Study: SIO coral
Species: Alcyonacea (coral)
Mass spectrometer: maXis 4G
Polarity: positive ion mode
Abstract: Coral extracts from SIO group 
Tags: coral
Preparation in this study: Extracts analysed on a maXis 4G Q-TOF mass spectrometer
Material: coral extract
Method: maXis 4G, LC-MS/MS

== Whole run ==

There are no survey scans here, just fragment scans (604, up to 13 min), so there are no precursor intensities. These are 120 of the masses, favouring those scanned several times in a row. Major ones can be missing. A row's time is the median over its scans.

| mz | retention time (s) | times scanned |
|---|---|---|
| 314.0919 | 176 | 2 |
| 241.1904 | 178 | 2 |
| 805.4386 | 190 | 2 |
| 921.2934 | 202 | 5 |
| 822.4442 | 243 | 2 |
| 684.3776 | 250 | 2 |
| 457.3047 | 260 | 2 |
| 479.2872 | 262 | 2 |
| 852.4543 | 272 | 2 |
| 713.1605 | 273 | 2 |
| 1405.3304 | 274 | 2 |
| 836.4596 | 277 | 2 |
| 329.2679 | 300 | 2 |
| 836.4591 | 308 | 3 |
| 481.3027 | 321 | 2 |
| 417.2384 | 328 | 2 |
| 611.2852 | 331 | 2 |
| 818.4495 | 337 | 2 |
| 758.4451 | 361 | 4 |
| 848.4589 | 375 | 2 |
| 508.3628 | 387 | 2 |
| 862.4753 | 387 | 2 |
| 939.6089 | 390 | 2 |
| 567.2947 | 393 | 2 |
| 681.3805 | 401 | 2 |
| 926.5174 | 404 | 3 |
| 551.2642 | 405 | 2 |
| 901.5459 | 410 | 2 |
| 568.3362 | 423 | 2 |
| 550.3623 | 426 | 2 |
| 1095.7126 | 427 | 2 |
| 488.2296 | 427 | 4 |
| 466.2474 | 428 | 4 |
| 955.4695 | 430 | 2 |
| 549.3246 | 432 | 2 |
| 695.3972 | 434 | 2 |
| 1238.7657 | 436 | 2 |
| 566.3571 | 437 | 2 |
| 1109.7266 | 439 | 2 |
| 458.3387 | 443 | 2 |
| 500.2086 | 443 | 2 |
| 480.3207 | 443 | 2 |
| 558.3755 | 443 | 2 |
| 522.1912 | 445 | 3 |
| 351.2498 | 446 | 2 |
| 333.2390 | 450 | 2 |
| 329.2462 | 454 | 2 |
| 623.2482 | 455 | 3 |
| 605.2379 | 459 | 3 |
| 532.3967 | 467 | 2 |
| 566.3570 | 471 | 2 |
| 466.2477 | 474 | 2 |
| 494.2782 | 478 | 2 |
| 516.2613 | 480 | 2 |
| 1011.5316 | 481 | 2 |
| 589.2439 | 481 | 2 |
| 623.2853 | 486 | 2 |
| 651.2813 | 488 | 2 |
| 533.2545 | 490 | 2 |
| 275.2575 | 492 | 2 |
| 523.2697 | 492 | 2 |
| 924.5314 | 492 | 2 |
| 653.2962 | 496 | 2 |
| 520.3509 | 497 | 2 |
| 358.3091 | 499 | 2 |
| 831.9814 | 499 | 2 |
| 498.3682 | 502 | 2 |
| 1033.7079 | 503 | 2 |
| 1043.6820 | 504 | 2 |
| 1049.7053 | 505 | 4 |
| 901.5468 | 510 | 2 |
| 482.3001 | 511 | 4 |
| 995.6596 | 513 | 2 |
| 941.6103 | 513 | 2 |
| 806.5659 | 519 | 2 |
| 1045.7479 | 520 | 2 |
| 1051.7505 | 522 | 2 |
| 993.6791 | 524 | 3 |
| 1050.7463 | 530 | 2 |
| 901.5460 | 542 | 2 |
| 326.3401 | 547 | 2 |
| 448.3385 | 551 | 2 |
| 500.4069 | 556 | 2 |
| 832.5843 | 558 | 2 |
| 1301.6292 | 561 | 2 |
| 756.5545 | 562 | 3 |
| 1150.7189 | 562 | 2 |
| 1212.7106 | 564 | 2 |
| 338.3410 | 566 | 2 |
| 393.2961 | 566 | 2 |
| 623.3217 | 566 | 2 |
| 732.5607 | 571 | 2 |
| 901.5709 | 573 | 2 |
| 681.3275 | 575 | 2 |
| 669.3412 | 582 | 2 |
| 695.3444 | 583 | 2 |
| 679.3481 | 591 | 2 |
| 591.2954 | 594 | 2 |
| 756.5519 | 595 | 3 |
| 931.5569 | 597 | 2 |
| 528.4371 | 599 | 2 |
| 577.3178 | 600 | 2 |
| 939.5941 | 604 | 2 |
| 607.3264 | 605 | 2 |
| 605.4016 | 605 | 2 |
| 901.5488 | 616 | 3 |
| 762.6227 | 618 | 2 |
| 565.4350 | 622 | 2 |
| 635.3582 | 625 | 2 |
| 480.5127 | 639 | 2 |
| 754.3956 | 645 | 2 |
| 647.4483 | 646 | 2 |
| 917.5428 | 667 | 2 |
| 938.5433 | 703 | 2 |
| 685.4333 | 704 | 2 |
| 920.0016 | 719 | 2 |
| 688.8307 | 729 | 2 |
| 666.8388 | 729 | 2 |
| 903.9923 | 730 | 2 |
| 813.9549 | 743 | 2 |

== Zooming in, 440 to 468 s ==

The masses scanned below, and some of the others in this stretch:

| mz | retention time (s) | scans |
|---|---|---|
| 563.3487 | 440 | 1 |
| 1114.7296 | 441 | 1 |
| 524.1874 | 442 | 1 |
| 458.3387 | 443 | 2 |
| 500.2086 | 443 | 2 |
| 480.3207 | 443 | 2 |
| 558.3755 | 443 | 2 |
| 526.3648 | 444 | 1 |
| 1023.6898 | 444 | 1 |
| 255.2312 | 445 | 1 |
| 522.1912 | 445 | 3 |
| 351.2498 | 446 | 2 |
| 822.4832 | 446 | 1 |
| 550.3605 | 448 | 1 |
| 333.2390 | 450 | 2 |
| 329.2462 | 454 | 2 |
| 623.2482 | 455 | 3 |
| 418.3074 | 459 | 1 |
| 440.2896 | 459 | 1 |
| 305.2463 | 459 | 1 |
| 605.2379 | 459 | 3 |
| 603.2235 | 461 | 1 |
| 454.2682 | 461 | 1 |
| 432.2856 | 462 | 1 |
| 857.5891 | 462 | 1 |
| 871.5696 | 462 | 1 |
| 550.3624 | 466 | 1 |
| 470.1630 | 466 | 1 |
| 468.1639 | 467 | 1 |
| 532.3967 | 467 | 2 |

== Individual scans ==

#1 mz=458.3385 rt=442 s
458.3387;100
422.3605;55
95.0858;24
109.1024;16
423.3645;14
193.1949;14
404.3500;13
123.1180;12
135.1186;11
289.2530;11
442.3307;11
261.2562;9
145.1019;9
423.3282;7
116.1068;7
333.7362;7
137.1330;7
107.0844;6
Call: Mass differences fit HCl to 422.3605. By mass alone: 116.1068 C6H14NO+, 107.0844 C8H11+, 95.0858 C7H11+. Formula: undetermined. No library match.

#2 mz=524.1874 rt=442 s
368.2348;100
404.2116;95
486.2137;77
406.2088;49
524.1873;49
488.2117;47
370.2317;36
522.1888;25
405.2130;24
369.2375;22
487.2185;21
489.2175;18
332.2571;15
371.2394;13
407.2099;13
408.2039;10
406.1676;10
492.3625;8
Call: Tentatively Columbamide B, COCC(COC(C)=O)N(C)C(=O)CCC=CCCCCC(Cl)CCCCCC(Cl)Cl or a related isomer (C23H40Cl3NO4, [M+Na]+). The selected precursor is its M+2 isotope peak. Estimated probability 0.53.

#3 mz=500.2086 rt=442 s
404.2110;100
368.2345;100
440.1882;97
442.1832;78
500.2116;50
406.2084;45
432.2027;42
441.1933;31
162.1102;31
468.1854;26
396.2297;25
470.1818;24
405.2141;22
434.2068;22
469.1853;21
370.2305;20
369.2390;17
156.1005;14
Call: Likely Columbamide B, COCC(COC(C)=O)N(C)C(=O)CCC=CCCCCC(Cl)CCCCCC(Cl)Cl or a close isomer (C23H40Cl3NO4, [M+H]+).

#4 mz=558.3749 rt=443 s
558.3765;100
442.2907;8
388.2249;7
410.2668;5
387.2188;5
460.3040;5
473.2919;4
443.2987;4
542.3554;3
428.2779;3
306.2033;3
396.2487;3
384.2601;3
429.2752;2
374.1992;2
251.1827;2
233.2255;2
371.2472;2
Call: Tentative composition C31H53NNaO6+. Estimated probability 0.58.
Assigned peaks: 233.2255 C17H29+ | 306.2033 C16H29NNaO3+ | 384.2601 C23H37NaO3+• | 396.2487 C23H35NNaO3+ | 410.2668 C24H37NNaO3+ | 428.2779 C24H39NNaO4+ | 442.2907 C25H41NNaO4+ | 443.2987 C25H42NNaO4+• | 542.3554 C31H51NaO6+• | 558.3765 precursor

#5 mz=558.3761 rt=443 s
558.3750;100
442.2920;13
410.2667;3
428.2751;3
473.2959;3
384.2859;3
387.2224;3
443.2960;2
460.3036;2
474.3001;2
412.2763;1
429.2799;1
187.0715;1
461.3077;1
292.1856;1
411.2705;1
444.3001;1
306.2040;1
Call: Tentative composition C31H53NNaO6+. Estimated probability 0.58.
Assigned peaks: 187.0715 C10H12NaO2+ | 384.2859 C23H39NNaO2+ | 410.2667 C24H37NNaO3+ | 428.2751 C24H39NNaO4+ | 442.2920 C25H41NNaO4+ | 558.3750 precursor

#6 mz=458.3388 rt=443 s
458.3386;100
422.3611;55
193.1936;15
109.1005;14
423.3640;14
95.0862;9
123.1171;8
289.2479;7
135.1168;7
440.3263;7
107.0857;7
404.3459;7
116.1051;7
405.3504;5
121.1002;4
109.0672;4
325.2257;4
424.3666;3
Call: Mass differences fit H2O to 440.3263, HCl to 422.3611. By mass alone: 135.1168 C10H15+, 123.1171 C9H15+, 121.1002 C9H13+, 109.1005 C8H13+, 107.0857 C8H11+. Formula: undetermined. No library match.

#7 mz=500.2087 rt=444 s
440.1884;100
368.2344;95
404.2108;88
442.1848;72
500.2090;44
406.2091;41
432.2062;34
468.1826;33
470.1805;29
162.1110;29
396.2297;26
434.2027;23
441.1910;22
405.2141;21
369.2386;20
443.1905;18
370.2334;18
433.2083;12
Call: Likely Columbamide B, COCC(COC(C)=O)N(C)C(=O)CCC=CCCCCC(Cl)CCCCCC(Cl)Cl or a close isomer (C23H40Cl3NO4, [M+H]+). Estimated probability 0.77.
Assigned peaks: 162.1110 C7H16NO3+ | 368.2344 C21H35ClNO2+ | 404.2108 C21H36Cl2NO2+ (C2H5ClO2 lost) | 432.2062 C22H36Cl2NO3+ | 440.1884 C21H37Cl3NO2+ (C2H4O2 lost) | 468.1826 C22H37Cl3NO3+ (CH4O lost) | 500.2090 precursor
Ranked candidates for C23H40Cl3NO4 [M+H]+: Columbamide B, COCC(COC(C)=O)N(C)C(=O)CCC=CCCCCC(Cl)CCCCCC(Cl)Cl 37% | other 63%

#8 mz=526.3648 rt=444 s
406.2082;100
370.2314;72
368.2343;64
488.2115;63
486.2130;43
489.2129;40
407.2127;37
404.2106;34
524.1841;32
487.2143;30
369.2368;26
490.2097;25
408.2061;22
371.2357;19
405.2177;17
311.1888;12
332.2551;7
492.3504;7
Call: Formula: undetermined. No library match.

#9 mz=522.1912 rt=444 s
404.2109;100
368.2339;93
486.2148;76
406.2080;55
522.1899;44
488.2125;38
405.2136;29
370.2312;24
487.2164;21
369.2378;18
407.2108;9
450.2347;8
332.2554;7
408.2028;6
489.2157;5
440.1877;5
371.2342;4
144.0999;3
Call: Comes out with scan 3, and together they fit one molecule, C23H40Cl3NO4, as [M+H]+ there and [M+Na]+ here. Likely Columbamide B, COCC(COC(C)=O)N(C)C(=O)CCC=CCCCCC(Cl)CCCCCC(Cl)Cl or a close isomer (C23H40Cl3NO4, [M+Na]+). Estimated probability 0.75.
Assigned peaks: 368.2339 C21H35ClNO2+ | 404.2109 C21H36Cl2NO2+ | 408.2028 C18H37Cl2NNaO3+ | 440.1877 C21H37Cl3NO2+ (C2H3NaO2 lost) | 486.2148 C23H39Cl2NNaO4+ (HCl lost) | 522.1899 precursor
Ranked candidates for C23H40Cl3NO4 [M+Na]+: Columbamide B, COCC(COC(C)=O)N(C)C(=O)CCC=CCCCCC(Cl)CCCCCC(Cl)Cl 33% | other 67%

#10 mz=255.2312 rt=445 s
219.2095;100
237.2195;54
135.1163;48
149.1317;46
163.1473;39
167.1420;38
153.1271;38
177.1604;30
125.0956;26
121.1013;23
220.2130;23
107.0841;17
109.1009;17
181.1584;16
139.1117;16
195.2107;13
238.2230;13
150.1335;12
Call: Composition C16H31O2+; not identified further. Estimated probability 1.00.
Assigned peaks: 109.1009 C8H13+ | 121.1013 C9H13+ | 125.0956 C8H13O+ | 135.1163 C10H15+ | 139.1117 C9H15O+ | 153.1271 C10H17O+ | 167.1420 C11H19O+ (C5H12O lost) | 181.1584 C12H21O+ (C4H10O lost) | 195.2107 C14H27+ (C2H4O2 lost) | 219.2095 C16H27+ (2 H2O lost) | 237.2195 C16H29O+ (H2O lost)

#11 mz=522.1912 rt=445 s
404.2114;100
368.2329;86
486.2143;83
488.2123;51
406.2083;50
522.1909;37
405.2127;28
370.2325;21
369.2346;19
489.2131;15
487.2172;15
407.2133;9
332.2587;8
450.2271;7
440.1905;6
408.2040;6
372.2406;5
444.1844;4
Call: Elutes with scan 3, and the two masses fit one molecule, C23H40Cl3NO4, as [M+H]+ there and [M+Na]+ here. Likely Columbamide B, COCC(COC(C)=O)N(C)C(=O)CCC=CCCCCC(Cl)CCCCCC(Cl)Cl or a close isomer (C23H40Cl3NO4, [M+Na]+). Estimated probability 0.70. Class: Fatty Acyls. A better scan would help confirm this.
Assigned peaks: 404.2114 C21H36Cl2NO2+ | 486.2143 C23H39Cl2NNaO4+ (HCl lost) | 522.1909 precursor
Ranked candidates for C23H40Cl3NO4 [M+Na]+: Columbamide B, COCC(COC(C)=O)N(C)C(=O)CCC=CCCCCC(Cl)CCCCCC(Cl)Cl 27% | other 73%

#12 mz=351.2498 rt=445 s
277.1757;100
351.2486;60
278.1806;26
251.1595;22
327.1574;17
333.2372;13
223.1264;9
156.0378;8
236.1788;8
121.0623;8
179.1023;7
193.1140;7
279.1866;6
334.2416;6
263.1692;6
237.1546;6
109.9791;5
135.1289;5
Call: Tentative composition C19H36NaO4+. A better scan would help confirm this. Estimated probability 0.82.
Assigned peaks: 121.0623 C6H10NaO+ | 277.1757 C15H26NaO3+ (C4H10O lost) | 333.2372 C19H34NaO3+ (H2O lost) | 351.2486 precursor

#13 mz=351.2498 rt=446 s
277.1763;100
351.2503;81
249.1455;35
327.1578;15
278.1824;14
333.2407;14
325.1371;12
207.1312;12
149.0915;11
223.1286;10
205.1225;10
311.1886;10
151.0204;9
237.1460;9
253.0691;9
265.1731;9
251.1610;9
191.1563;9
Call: Tentative composition C19H36NaO4+. Estimated probability 0.83.
Assigned peaks: 223.1286 C11H20NaO3+ | 237.1460 C12H22NaO3+ | 249.1455 C13H22NaO3+ | 251.1610 C13H24NaO3+ | 277.1763 C15H26NaO3+ (C4H10O lost) | 333.2407 C19H34NaO3+ (H2O lost) | 351.2503 precursor

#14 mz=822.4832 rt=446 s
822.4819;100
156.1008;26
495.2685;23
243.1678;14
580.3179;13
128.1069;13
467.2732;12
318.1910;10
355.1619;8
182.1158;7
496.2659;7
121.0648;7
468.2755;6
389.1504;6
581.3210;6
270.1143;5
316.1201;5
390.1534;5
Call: By mass alone: 128.1069 C7H14NO+, 121.0648 C8H9O+. Formula: undetermined. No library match.

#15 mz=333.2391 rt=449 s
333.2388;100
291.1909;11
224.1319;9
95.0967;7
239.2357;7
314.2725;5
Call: [M+Na]+ of C19H34O3, probably S-Methoprene, COC(C)(C)CCCC(C)CC=CC(C)=CC(=O)OC(C)C.

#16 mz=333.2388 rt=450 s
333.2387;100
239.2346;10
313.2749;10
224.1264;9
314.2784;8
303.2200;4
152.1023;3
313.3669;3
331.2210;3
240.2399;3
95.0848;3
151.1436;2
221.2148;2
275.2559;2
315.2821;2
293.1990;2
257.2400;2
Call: Tentative composition C19H34NaO3+. A better scan would help confirm this.

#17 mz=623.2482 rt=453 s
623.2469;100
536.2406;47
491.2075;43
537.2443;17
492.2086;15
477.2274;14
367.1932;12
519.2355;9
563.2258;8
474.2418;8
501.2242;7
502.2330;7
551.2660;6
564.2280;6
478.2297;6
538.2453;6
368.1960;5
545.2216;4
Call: Tentative composition C35H35N4O7+. Estimated probability 0.54.
Assigned peaks: 367.1932 C26H25NO+• | 474.2418 C33H32NO2+ | 491.2075 C30H27N4O3+ | 502.2330 C29H32N3O5+ | 536.2406 C34H34NO5+ (CHN3O2 lost) | 551.2660 C33H35N4O4+ (C2O3 lost) | 563.2258 C33H31N4O5+ (C2H4O2 lost) | 623.2469 precursor
Ranked candidates for C35H34N4O7 [M+H]+: C=CC1=C(C)C2=NC1=CC1=NC(=CC3=NC4=C(C5=NC(=C2)C(C)C5CCC(=O)O)C(O)(C(=O)OC)OC(=O)C4=C3C)C(CC)=C1C (in silico) 12% | other 88%

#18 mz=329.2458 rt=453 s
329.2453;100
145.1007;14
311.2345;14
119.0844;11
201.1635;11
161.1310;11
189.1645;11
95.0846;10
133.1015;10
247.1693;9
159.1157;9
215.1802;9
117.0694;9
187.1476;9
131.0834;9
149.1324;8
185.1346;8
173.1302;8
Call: Tentative composition C22H33O2+. Estimated probability 0.71.
Assigned peaks: 95.0846 C7H11+ | 117.0694 C9H9+ | 119.0844 C9H11+ | 133.1015 C10H13+ | 145.1007 C11H13+ | 149.1324 C11H17+ | 159.1157 C12H15+ | 161.1310 C12H17+ | 187.1476 C14H19+ | 201.1635 C15H21+ | 247.1693 C16H23O2+ (C6H10 lost) | 311.2345 C22H31O+ (H2O lost) | 329.2453 precursor

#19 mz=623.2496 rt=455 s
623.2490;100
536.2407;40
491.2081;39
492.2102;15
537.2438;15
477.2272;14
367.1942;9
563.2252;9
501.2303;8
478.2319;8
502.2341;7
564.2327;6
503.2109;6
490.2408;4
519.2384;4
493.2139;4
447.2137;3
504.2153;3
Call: Tentative composition C35H35N4O7+. Estimated probability 0.54.
Assigned peaks: 491.2081 C30H27N4O3+ | 504.2153 C33H30NO4+ | 536.2407 C34H34NO5+ (CHN3O2 lost) | 563.2252 C33H31N4O5+ (C2H4O2 lost) | 564.2327 C33H32N4O5+• | 623.2490 precursor
Ranked candidates for C35H34N4O7 [M+H]+: C=CC1=C(C)C2=NC1=CC1=NC(=CC3=NC4=C(C5=NC(=C2)C(C)C5CCC(=O)O)C(O)(C(=O)OC)OC(=O)C4=C3C)C(CC)=C1C (in silico) 12% | other 88%

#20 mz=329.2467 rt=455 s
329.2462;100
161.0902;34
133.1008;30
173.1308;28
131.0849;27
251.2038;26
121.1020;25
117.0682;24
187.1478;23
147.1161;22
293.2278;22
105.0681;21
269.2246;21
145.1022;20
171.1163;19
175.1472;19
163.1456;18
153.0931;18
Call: Composition C22H33O2+; not identified further.

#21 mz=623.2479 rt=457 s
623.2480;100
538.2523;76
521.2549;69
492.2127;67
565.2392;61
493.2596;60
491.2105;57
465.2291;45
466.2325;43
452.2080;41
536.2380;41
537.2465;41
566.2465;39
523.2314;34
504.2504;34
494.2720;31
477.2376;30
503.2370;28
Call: Mass differences fit C3H2O3 to 537.2465. Formula: undetermined. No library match.

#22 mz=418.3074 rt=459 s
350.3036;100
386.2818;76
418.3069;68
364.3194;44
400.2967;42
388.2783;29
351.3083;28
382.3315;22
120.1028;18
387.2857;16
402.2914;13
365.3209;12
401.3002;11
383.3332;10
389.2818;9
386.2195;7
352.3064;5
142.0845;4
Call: C23H45ClNO3+; most likely C23H44ClNO3 as [M+H]+. No structure assigned. Estimated probability 0.99. Class: Fatty Acyls.
Assigned peaks: 350.3036 C22H40NO2+ | 364.3194 C23H42NO2+ | 382.3315 C23H44NO3+ (HCl lost) | 386.2818 C22H41ClNO2+ (CH4O lost) | 400.2967 C23H43ClNO2+ (H2O lost) | 418.3069 precursor
Ranked candidates for C23H44ClNO3 [M+H]+: Columbamide H, CCCCCCCCC(Cl)CCCCC=CCCC(=O)N(C)C(CO)COC 10% | other 90%

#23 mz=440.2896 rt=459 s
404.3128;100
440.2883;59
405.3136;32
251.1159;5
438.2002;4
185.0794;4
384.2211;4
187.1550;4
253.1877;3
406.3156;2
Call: Appears at about the same time as scan 22, and together they fit one molecule, C23H44ClNO3, as [M+H]+ there and [M+Na]+ here. So this ion is probably C23H44ClNNaO3+.
Assigned peaks: 251.1159 C13H21ClNaO+ | 404.3128 C23H43NNaO3+ (HCl lost) | 440.2883 precursor
Ranked candidates for C23H44ClNO3 [M+Na]+: Columbamide H, CCCCCCCCC(Cl)CCCCC=CCCC(=O)N(C)C(CO)COC 26% | methyl 3-chloro-2-hydroxyiminodocosanoate, CCCCCCCCCCCCCCCCCCCC(Cl)C(=NO)C(=O)OC 4% | other 70%

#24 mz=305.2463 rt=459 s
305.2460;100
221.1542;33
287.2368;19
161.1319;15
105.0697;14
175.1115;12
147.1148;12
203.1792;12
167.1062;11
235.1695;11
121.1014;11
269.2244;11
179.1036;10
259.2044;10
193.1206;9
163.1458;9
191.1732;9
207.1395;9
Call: Composition C20H33O2+; not identified further.

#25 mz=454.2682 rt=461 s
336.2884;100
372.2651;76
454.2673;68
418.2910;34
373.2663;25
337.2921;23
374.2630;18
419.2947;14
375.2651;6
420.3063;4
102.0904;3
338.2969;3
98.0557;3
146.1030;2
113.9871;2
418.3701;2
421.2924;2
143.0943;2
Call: Tentatively Columbamide K, CCCCCCC(Cl)CCCCC=CCCC(=O)N(C)C(COC)COC(C)=O or a related isomer (C23H42ClNO4, [M+Na]+). Estimated probability 0.62. Class: Fatty Acyls.
Assigned peaks: 336.2884 C21H38NO2+ | 372.2651 C21H39ClNO2+ (C2H3NaO2 lost) | 418.2910 C23H41NNaO4+ (HCl lost) | 454.2673 precursor

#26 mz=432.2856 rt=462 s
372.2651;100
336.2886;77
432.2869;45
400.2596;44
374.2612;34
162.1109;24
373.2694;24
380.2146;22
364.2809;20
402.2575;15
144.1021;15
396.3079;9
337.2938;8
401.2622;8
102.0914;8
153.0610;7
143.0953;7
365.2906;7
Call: Appears at about the same time as scan 25, and the two masses fit one molecule, C23H42ClNO4, as [M+Na]+ there and [M+H]+ here. Tentatively Columbamide K, CCCCCCC(Cl)CCCCC=CCCC(=O)N(C)C(COC)COC(C)=O or a related isomer (C23H42ClNO4, [M+H]+). Another ion of the same compound would help confirm this. Estimated probability 0.57.
Assigned peaks: 102.0914 C5H12NO+ | 144.1021 C7H14NO2+ | 336.2886 C21H38NO2+ (C2H5ClO2 lost) | 372.2651 C21H39ClNO2+ (C2H4O2 lost) | 396.3079 C23H42NO4+ (HCl lost) | 400.2596 C22H39ClNO3+ (CH4O lost) | 432.2869 precursor

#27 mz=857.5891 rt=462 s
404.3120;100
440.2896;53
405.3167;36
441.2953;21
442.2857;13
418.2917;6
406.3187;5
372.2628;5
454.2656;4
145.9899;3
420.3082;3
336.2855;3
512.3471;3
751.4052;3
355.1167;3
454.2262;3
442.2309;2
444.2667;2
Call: Comes out with scan 22, and together they fit one molecule, C23H44ClNO3, as [M+H]+ there and [2M+Na]+ here. The ion is then C46H88Cl2N2NaO6+.
Assigned peaks: 372.2628 C19H40ClNNaO2+ | 404.3120 C23H43NNaO3+ | 454.2656 C23H42ClNNaO4+

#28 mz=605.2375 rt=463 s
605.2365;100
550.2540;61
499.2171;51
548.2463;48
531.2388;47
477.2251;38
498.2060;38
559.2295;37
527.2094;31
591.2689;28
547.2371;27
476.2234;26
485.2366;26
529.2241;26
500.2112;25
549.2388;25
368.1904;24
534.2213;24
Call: Mass differences fit CH2O2 to 559.2295, C2H2O3 to 531.2388. Formula: undetermined. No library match.

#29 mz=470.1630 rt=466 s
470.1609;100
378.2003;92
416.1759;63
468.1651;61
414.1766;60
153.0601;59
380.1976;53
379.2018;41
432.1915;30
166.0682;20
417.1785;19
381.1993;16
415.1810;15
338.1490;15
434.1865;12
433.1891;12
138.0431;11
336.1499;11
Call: Mass differences fit HCl to 434.1865. Formula: undetermined. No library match.

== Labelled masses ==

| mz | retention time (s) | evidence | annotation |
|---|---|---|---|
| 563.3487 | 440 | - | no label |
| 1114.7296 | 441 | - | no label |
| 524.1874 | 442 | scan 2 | perhaps an isotope peak of C23H40Cl3NNaO4+ |
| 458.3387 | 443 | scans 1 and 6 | no label |
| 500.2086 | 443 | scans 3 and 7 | likely Columbamide B or an isomer, C23H40Cl3NO4 [M+H]+ |
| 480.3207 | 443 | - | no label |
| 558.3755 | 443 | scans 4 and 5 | tentatively C31H53NNaO6+ |
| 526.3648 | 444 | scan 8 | no label |
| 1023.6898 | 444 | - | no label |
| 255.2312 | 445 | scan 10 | C16H31O2+ |
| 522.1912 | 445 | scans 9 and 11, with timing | probably [M+Na]+ of the molecule that gives 500.2086 (likely Columbamide B or an isomer) |
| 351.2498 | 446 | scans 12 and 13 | tentatively C19H36NaO4+ |
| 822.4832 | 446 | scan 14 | no label |
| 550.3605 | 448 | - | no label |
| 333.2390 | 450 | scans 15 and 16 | likely S-Methoprene, C19H34O3 [M+Na]+ |
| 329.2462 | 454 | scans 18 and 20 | tentatively C22H33O2+ |
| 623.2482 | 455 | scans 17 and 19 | tentatively C35H35N4O7+ |
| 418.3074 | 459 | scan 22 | probably C23H44ClNO3 [M+H]+ |
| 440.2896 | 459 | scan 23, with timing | probably [M+Na]+ of the molecule that gives 418.3074 (C23H44ClNO3) |
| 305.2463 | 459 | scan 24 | probably C20H33O2+ |
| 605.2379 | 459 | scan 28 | no label |
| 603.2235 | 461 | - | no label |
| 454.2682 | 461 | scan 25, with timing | probably [M+Na]+ of the molecule that gives 432.2856 (tentatively Columbamide K or an isomer) |
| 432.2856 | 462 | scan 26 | tentatively Columbamide K or an isomer, C23H42ClNO4 [M+H]+ |
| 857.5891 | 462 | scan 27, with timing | probably [2M+Na]+ of the molecule that gives 418.3074 (C23H44ClNO3) |
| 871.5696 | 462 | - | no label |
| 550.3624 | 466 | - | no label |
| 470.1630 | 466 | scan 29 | no label |
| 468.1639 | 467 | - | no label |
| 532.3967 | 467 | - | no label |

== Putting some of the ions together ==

- At 443 s, 2 masses probably come from one molecule, likely Columbamide B or an isomer (C23H40Cl3NO4): 500.2086 [M+H]+ and 522.1912 [M+Na]+.
- At 459 s, 3 masses probably come from one molecule, C23H44ClNO3: 418.3074 [M+H]+, 440.2896 [M+Na]+ and 857.5891 [2M+Na]+.
- At 462 s, 2 masses probably come from one molecule, tentatively Columbamide K or an isomer (C23H42ClNO4): 432.2856 [M+H]+ and 454.2682 [M+Na]+.